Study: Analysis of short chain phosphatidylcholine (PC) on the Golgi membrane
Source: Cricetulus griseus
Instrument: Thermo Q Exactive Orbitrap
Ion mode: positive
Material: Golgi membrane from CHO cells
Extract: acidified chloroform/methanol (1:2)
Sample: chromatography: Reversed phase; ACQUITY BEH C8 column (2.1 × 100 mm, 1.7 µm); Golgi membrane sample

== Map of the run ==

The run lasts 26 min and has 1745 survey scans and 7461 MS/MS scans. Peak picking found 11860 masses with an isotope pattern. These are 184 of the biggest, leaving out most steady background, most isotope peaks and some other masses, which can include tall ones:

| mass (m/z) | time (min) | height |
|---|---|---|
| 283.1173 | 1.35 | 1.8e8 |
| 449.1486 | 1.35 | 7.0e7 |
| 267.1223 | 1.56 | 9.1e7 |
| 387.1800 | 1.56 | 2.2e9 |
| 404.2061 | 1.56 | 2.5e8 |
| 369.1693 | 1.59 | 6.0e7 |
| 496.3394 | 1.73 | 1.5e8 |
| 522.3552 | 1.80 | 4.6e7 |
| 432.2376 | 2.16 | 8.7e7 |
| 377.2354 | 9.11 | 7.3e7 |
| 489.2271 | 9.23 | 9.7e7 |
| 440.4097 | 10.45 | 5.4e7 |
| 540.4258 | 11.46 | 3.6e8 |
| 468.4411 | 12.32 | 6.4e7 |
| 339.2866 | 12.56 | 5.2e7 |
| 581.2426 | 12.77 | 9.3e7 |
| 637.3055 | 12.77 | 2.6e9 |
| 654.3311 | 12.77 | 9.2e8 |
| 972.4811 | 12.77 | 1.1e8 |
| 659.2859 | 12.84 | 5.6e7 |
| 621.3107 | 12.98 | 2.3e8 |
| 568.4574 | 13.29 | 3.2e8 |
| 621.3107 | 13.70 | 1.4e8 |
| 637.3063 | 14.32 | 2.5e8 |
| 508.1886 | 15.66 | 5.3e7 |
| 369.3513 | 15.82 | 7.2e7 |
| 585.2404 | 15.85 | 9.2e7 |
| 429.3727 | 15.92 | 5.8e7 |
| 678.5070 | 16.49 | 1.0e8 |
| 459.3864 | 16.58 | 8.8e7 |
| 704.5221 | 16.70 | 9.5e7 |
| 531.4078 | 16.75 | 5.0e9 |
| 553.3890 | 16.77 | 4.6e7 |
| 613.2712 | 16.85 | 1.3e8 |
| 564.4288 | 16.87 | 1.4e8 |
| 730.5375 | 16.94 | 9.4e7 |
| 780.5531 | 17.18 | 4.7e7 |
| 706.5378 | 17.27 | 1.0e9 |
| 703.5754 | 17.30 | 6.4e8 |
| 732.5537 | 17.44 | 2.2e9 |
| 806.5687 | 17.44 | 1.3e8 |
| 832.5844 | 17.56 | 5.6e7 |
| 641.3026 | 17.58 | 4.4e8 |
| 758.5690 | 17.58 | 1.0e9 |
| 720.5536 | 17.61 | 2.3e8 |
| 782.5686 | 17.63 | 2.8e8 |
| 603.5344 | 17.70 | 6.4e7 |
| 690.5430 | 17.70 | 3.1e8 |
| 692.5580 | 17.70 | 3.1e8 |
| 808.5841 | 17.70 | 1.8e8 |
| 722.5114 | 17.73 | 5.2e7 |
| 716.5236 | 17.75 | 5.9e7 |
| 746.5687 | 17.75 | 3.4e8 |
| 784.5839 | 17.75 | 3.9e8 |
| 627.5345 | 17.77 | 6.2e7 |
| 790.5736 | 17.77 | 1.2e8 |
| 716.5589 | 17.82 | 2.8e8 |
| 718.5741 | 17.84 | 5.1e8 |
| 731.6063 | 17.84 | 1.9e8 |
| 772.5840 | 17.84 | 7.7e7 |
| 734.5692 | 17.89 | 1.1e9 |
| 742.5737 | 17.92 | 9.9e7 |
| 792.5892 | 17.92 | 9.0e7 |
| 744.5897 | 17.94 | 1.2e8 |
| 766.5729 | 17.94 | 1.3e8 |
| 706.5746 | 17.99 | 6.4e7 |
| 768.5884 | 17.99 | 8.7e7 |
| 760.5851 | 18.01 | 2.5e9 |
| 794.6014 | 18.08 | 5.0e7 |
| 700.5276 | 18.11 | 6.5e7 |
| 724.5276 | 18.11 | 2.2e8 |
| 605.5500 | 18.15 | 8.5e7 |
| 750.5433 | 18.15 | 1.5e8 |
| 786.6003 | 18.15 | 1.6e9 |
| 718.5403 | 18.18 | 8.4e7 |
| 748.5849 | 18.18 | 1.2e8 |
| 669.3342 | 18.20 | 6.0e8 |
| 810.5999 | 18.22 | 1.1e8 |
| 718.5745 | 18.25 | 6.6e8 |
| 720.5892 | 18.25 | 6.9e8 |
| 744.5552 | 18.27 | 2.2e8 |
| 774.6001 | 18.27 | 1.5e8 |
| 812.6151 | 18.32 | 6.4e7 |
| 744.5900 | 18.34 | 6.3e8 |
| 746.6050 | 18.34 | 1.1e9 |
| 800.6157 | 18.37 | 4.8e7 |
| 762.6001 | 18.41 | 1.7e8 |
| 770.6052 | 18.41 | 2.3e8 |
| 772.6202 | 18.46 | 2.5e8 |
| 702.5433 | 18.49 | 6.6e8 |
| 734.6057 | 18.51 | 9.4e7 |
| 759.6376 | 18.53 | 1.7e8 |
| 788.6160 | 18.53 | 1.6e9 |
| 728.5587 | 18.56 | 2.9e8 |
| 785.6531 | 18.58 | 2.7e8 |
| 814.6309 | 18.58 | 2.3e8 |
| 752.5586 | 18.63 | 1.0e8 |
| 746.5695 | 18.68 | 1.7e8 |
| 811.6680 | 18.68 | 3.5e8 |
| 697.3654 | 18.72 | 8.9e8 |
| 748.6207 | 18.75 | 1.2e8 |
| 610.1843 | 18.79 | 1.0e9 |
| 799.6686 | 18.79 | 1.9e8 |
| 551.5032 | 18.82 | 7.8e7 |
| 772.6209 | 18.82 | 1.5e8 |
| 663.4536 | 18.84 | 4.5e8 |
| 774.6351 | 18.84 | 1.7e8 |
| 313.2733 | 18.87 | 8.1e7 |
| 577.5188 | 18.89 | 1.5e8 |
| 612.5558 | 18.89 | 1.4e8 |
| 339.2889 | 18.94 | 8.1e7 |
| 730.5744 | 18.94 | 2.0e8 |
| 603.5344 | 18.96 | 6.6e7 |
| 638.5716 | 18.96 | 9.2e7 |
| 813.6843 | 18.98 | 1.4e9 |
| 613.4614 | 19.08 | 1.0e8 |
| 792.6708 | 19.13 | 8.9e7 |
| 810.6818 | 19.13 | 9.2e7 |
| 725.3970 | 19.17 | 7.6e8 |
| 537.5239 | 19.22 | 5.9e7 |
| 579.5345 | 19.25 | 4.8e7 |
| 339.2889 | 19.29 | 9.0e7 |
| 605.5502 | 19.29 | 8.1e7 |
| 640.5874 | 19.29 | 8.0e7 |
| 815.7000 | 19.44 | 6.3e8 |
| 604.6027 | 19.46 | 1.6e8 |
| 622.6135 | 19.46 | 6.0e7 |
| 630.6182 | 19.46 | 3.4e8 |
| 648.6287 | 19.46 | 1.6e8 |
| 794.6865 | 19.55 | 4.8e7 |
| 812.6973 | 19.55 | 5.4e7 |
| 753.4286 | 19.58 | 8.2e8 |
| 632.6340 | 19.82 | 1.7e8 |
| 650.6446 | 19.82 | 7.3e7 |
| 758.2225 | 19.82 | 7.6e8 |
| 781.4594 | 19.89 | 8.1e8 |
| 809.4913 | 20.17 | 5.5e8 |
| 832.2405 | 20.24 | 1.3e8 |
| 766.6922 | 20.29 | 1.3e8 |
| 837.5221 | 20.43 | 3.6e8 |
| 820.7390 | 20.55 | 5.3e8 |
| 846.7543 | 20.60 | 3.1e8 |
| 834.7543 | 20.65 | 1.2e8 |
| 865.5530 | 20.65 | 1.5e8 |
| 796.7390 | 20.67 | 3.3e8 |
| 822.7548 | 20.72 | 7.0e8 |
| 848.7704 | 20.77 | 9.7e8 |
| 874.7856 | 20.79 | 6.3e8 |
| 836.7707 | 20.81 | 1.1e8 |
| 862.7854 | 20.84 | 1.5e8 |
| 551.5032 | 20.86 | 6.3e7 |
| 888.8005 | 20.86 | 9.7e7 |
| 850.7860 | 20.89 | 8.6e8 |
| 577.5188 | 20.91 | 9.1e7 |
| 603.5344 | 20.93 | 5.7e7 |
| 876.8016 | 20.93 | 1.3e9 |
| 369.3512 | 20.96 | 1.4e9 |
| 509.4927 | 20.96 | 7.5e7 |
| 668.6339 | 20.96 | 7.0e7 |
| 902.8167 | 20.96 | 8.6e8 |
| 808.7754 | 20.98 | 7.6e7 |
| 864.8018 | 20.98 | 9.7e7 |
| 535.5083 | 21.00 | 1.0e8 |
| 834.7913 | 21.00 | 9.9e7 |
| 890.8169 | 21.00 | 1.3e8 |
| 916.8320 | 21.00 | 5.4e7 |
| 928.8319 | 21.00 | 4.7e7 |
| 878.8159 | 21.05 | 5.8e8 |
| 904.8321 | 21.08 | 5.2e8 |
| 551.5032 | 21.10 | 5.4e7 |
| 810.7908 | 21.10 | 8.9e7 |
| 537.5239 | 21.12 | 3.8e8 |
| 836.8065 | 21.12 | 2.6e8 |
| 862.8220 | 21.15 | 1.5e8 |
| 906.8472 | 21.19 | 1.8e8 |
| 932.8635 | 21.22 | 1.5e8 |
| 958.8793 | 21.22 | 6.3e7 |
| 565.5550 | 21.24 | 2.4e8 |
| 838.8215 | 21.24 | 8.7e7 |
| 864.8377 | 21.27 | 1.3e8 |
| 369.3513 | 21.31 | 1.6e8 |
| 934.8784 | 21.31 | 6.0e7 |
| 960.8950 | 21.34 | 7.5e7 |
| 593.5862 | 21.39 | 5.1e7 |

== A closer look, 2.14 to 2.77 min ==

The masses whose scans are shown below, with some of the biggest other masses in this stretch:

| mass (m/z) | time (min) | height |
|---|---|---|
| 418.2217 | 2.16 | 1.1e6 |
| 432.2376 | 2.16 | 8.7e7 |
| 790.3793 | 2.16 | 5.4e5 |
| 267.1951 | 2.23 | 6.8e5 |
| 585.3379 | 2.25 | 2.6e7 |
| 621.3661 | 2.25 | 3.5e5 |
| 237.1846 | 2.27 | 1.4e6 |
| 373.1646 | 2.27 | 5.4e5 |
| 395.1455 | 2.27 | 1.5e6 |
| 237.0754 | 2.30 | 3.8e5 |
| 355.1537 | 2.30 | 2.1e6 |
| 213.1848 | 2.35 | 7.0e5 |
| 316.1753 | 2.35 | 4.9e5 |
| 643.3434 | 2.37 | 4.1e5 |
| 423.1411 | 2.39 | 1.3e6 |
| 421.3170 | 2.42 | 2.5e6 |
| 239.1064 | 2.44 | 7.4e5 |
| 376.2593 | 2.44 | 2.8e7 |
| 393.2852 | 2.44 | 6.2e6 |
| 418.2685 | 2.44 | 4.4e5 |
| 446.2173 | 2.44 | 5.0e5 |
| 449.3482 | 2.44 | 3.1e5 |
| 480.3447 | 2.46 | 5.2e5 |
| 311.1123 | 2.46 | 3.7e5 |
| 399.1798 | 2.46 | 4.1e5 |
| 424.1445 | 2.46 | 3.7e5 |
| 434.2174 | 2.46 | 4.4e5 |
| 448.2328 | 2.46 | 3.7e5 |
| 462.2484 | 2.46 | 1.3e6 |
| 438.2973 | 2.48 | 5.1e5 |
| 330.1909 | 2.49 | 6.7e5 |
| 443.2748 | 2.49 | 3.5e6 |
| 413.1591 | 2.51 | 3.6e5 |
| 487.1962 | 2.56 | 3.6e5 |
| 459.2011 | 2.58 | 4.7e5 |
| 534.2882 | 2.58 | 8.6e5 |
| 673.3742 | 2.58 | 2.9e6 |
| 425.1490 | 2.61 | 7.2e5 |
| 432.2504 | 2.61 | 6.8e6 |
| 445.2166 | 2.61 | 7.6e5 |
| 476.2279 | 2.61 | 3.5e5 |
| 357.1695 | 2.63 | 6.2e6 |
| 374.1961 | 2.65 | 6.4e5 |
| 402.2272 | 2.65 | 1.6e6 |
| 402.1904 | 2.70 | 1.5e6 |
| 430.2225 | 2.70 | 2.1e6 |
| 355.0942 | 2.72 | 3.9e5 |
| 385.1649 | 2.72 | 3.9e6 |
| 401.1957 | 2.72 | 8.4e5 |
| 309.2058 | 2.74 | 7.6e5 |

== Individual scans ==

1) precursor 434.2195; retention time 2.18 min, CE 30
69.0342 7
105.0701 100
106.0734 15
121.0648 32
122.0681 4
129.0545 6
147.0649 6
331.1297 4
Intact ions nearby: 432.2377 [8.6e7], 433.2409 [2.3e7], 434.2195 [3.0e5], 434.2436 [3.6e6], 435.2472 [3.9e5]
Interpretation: Fragments with one fitting formula: 129.0545 C6H9O3+, 121.0648 C8H9O+, 105.0701 C8H9+, 69.0342 C4H5O+. No formula scored well. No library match. The spectrum may be mixed.

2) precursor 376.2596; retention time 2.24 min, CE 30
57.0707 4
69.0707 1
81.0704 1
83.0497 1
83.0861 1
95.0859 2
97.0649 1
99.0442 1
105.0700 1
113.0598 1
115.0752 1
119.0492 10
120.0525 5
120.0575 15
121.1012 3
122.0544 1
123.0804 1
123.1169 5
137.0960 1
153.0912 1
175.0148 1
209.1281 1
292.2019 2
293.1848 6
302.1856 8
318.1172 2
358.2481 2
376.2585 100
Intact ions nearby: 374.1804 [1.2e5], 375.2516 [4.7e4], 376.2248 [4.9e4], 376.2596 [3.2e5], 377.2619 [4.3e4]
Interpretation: [M+H]+ of C21H33N3O3; best candidate, uncertain: CC(C)(C)C(=O)Nc1cc(NC(=O)C(C)(C)C)cc(NC(=O)C(C)(C)C)c1. This scan alone may not settle the call. Estimated probability 0.69.
Chance of each structure for C21H33N3O3 [M+H]+: CC(C)(C)C(=O)Nc1cc(NC(=O)C(C)(C)C)cc(NC(=O)C(C)(C)C)c1, p=0.69; not listed, p=0.31

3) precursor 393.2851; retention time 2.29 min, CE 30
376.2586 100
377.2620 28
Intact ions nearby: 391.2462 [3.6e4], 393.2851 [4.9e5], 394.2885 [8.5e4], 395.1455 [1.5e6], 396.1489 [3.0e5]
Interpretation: Comes out with scan 2, and together they fit one molecule, C21H33N3O3, as [M+H]+ there and [M+NH4]+ here. The ion is then C21H37N4O3+.

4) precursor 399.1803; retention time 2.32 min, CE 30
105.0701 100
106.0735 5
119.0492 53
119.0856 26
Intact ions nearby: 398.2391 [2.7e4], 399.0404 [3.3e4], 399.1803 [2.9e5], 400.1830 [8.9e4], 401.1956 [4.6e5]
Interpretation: C23H27O6+; most likely C23H26O6 as [M+H]+. No structure assigned. Estimated probability 0.78.

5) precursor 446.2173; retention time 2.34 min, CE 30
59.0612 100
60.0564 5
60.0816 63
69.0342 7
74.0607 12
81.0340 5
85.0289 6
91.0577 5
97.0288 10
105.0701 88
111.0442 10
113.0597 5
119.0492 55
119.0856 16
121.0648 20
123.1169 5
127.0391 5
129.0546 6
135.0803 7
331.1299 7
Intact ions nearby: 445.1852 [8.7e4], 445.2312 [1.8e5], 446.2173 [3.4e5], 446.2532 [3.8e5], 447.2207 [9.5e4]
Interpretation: Fragments with one fitting formula: 121.0648 C8H9O+, 119.0856 C9H11+, 111.0442 C6H7O2+, 105.0701 C8H9+, 74.0607 C3H8NO+. No formula scored well. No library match. The spectrum may be mixed.

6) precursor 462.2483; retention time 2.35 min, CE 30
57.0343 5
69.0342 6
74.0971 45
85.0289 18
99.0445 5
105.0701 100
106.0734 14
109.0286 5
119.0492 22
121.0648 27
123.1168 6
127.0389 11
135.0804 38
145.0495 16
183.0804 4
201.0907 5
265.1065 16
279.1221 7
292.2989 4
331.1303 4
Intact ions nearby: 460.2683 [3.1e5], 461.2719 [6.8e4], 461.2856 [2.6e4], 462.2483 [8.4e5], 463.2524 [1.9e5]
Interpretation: Fragment formulas: 135.0804 C9H11O+, 105.0701 C8H9+. Best ion formula, uncertain: C25H36NO7+. Estimated probability 0.78.

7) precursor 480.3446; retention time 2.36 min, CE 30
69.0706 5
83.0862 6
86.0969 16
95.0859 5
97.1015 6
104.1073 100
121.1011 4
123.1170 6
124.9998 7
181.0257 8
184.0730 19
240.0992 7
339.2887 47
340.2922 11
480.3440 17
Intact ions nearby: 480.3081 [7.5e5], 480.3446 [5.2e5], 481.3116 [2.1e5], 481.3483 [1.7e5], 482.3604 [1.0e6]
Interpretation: C24H51NO6P+; most likely C24H50NO6P as [M+H]+. No structure assigned. Estimated probability 0.94. The spectrum may be mixed.

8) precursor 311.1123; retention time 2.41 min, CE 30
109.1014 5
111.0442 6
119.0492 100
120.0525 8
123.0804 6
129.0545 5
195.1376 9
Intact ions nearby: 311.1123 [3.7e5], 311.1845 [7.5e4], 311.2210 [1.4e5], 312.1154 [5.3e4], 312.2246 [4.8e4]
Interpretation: Fragments: 195.1376 C12H19O2+, 119.0492 C8H7O+, 111.0442 C6H7O2+. Best ion formula, uncertain: C15H19O7+. Estimated probability 0.60.

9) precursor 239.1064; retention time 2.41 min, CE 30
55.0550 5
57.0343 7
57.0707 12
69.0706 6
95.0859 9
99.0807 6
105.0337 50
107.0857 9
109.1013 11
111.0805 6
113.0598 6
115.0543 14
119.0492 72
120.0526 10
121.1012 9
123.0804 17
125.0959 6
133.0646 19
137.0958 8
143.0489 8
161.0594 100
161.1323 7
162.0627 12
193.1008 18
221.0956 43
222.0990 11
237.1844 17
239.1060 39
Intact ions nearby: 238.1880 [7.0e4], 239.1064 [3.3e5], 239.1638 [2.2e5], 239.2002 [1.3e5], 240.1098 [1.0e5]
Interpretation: C16H15O2+; most likely C16H14O2 as [M+H]+. No structure assigned. Estimated probability 0.99.
Chance of each structure for C16H14O2 [M+H]+: 1,2-Dibenzoylethane, O=C(CCC(=O)c1ccccc1)c1ccccc1, p=0.36; Cicloprofen, CC(C(=O)O)c1ccc2c(c1)Cc1ccccc1-2, p=0.09; O=C(C=C(O)Cc1ccccc1)c1ccccc1, p=0.03; not listed, p=0.52

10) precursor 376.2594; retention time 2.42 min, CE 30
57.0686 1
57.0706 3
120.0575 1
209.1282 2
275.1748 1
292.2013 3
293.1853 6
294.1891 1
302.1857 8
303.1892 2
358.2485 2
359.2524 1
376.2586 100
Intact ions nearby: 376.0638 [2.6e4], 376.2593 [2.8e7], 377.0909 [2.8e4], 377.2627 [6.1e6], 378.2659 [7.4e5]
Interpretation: Losses from the precursor: H2O to 358.2485. The ion is C21H34N3O3+.

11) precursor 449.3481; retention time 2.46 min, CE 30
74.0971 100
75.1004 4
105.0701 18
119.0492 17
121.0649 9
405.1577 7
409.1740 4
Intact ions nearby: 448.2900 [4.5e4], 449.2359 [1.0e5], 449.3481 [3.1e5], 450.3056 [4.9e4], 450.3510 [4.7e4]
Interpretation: Tentative formulas, best first: C25H45N4O3+, score 0.58. Top candidate: [M+H]+ of C25H44N4O3. Assuming C25H45N4O3+: assigned ions: 121.0649 C8H9O+, 119.0492 C8H7O+, 105.0701 C8H9+, 74.0971 C4H12N+. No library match.

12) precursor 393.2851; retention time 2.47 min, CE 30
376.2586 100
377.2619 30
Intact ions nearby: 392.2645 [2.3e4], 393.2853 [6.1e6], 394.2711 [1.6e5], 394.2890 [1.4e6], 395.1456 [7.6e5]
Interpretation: This mass peaks at the same time as that of scan 2, and together they fit one molecule, C21H33N3O3, as [M+H]+ there and [M+NH4]+ here. That would make the ion C21H37N4O3+.

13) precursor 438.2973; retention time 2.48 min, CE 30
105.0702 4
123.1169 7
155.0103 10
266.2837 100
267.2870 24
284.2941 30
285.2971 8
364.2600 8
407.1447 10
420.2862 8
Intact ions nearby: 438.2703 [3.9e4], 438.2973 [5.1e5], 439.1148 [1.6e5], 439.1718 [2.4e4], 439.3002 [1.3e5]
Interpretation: The ion is C21H45NO6P+.

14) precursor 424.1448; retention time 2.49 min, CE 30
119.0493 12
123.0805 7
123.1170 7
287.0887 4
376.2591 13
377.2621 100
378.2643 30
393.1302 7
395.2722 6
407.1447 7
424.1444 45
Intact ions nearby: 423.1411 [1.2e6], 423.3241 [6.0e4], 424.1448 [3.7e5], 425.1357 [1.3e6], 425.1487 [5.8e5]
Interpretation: Fragments with one fitting formula: 123.0805 C8H11O+. No formula scored well. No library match.

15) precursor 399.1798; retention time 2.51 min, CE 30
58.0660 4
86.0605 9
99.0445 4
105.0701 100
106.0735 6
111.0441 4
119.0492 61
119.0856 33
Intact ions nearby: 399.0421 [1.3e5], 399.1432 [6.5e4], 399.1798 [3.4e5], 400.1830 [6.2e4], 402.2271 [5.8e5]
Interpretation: Fragments: 119.0856 C9H11+, 119.0492 C8H7O+, 111.0441 C6H7O2+, 105.0701 C8H9+, 99.0445 C5H7O2+. C23H27O6+; most likely C23H26O6 as [M+H]+. No structure assigned. Estimated probability 0.78.

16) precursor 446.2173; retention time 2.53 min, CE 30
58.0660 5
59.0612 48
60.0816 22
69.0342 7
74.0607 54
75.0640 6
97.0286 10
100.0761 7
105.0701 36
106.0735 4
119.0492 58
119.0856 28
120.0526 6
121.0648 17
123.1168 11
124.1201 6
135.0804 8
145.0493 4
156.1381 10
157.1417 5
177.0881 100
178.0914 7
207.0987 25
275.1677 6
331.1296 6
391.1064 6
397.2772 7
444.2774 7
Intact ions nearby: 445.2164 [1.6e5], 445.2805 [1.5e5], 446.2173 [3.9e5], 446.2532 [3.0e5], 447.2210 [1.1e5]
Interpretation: Fragments with one fitting formula: 121.0648 C8H9O+, 119.0856 C9H11+, 105.0701 C8H9+, 97.0286 C5H5O2+, 74.0607 C3H8NO+. No formula scored well. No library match.

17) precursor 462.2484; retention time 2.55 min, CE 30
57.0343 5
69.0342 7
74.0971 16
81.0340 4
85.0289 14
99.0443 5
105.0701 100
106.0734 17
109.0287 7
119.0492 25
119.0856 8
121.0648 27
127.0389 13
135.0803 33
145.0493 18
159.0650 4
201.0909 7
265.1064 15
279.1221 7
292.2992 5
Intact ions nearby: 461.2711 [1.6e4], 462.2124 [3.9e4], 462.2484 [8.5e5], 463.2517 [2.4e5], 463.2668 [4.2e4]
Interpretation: Peaks explained: 145.0493 C6H9O4+, 135.0803 C9H11O+, 121.0648 C8H9O+, 119.0492 C8H7O+, 105.0701 C8H9+, 85.0289 C4H5O2+. C25H36NO7+; most likely C25H32O7 as [M+NH4]+. No structure assigned. Estimated probability 0.78.

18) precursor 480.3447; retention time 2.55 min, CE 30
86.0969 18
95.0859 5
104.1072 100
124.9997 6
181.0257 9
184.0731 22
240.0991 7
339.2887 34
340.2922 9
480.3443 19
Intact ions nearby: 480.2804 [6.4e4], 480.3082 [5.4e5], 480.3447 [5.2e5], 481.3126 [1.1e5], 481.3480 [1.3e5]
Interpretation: C24H51NO6P+; most likely C24H50NO6P as [M+H]+. No structure assigned. Estimated probability 0.95. The spectrum may be mixed.

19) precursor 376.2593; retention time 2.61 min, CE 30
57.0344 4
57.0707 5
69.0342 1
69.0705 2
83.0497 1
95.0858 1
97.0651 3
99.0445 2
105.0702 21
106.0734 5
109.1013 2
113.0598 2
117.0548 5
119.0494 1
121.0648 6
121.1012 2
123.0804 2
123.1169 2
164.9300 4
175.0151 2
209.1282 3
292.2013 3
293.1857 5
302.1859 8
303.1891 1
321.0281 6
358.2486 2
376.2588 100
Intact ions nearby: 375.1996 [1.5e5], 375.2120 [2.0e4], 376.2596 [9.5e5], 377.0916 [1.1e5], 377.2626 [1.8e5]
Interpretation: Best ion formula, uncertain: C21H34N3O3+. Estimated probability 0.59.

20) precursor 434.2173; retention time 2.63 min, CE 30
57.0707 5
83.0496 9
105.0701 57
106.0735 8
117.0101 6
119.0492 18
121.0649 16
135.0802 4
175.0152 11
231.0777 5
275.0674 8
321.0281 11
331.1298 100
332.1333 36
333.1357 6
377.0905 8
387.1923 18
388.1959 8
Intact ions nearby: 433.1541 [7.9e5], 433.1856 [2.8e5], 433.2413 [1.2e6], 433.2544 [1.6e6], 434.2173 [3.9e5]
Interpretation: Fragments with one fitting formula: 121.0649 C8H9O+, 105.0701 C8H9+, 83.0496 C5H7O+. No formula scored well. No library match. The spectrum may be mixed.

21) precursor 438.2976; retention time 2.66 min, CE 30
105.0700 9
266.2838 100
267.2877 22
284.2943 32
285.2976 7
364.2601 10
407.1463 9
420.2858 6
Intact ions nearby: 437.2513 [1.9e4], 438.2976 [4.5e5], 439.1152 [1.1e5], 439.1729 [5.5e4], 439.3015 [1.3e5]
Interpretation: Level 3: C21H44NO6P | [M+H]+ | LPE O-16:1 or isomer. The chain is known only by its carbons and double bonds.

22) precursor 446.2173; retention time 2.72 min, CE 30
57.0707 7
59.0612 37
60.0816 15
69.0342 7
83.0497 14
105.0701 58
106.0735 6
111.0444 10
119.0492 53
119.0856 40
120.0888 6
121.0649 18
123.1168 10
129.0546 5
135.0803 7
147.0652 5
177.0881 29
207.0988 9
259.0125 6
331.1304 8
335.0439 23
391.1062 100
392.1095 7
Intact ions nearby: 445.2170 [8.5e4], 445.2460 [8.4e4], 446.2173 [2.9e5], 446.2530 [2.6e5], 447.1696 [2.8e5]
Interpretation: Fragments with one fitting formula: 121.0649 C8H9O+, 119.0856 C9H11+, 111.0444 C6H7O2+, 105.0701 C8H9+, 83.0497 C5H7O+. No formula scored well. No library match. The spectrum may be mixed.

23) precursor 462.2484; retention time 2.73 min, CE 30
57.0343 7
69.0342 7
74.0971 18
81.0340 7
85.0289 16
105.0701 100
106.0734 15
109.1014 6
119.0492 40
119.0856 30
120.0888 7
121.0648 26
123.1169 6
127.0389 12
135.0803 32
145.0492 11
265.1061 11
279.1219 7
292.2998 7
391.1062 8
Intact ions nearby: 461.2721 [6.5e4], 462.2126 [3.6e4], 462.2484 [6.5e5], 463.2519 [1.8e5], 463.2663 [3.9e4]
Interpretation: C25H36NO7+; most likely C25H32O7 as [M+NH4]+. No structure assigned. Estimated probability 0.77.

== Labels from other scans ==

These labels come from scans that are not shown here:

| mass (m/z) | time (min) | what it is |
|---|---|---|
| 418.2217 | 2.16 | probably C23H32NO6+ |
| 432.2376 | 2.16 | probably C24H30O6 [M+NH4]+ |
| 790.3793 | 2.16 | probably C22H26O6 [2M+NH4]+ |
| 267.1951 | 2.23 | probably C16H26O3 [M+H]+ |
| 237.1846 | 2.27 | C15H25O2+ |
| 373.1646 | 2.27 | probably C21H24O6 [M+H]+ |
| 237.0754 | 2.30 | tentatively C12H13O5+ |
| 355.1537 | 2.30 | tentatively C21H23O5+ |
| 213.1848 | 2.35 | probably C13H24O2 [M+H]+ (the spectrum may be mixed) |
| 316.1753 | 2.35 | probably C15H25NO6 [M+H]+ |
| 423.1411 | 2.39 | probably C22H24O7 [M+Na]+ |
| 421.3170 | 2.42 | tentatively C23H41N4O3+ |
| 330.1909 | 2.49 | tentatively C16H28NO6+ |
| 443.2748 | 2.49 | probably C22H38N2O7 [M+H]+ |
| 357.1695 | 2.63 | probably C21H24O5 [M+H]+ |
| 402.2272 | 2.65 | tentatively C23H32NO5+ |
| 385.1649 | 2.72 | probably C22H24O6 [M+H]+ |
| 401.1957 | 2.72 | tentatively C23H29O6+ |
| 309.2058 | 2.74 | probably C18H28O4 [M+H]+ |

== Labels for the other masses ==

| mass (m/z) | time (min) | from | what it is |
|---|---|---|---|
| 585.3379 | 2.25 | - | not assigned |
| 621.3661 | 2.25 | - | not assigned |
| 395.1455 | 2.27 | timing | probably [M+Na]+ of the molecule that gives 373.1646 (C21H24O6) |
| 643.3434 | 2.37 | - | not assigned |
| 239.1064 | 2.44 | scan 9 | probably C16H14O2 [M+H]+ |
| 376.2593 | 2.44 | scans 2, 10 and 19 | tentatively CC(C)(C)C(=O)Nc1cc(NC(=O)C(C)(C)C)cc(NC(=O)C(C)(C)C)c1, C21H33N3O3 [M+H]+, usually a lab contaminant |
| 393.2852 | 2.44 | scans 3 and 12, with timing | probably [M+NH4]+ of the molecule that gives 376.2593 (C21H33N3O3), usually a lab contaminant |
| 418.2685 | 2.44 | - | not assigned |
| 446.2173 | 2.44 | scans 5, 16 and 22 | not assigned |
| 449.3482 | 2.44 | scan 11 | not assigned |
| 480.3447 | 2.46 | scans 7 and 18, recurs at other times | probably C24H50NO6P [M+H]+ (the spectrum may be mixed) (perhaps background, or a peak's tail) |
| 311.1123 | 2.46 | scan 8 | tentatively C15H19O7+ |
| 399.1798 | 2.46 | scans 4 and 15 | probably C23H26O6 [M+H]+ |
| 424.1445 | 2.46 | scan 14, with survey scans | probably an isotope peak of 423.1411 |
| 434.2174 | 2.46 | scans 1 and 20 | not assigned |
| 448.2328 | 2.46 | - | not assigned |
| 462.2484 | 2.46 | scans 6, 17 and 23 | probably C25H32O7 [M+NH4]+ |
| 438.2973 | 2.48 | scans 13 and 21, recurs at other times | tentatively LPE O-16:1 or an isomer, C21H44NO6P [M+H]+ (perhaps background, or a peak's tail) |
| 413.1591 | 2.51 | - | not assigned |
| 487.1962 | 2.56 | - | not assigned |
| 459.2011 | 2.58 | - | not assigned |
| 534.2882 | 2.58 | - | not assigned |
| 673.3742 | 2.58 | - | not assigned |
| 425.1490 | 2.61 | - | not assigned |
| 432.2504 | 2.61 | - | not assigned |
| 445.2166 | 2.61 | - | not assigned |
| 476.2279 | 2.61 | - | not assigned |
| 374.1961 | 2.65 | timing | probably [M+NH4]+ of the molecule that gives 357.1695 (C21H24O5) |
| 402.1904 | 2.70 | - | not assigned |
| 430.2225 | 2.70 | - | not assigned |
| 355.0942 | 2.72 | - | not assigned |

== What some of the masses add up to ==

- At 2.27 min, 2 masses probably come from one molecule, C21H24O6: 373.1646 [M+H]+ and 395.1455 [M+Na]+.
- At 2.44 min, 2 masses probably come from one molecule, tentatively CC(C)(C)C(=O)Nc1cc(NC(=O)C(C)(C)C)cc(NC(=O)C(C)(C)C)c1 (C21H33N3O3), usually a lab contaminant: 376.2593 [M+H]+ and 393.2852 [M+NH4]+.
- At 2.63 min, 2 masses probably come from one molecule, C21H24O5: 357.1695 [M+H]+ and 374.1961 [M+NH4]+.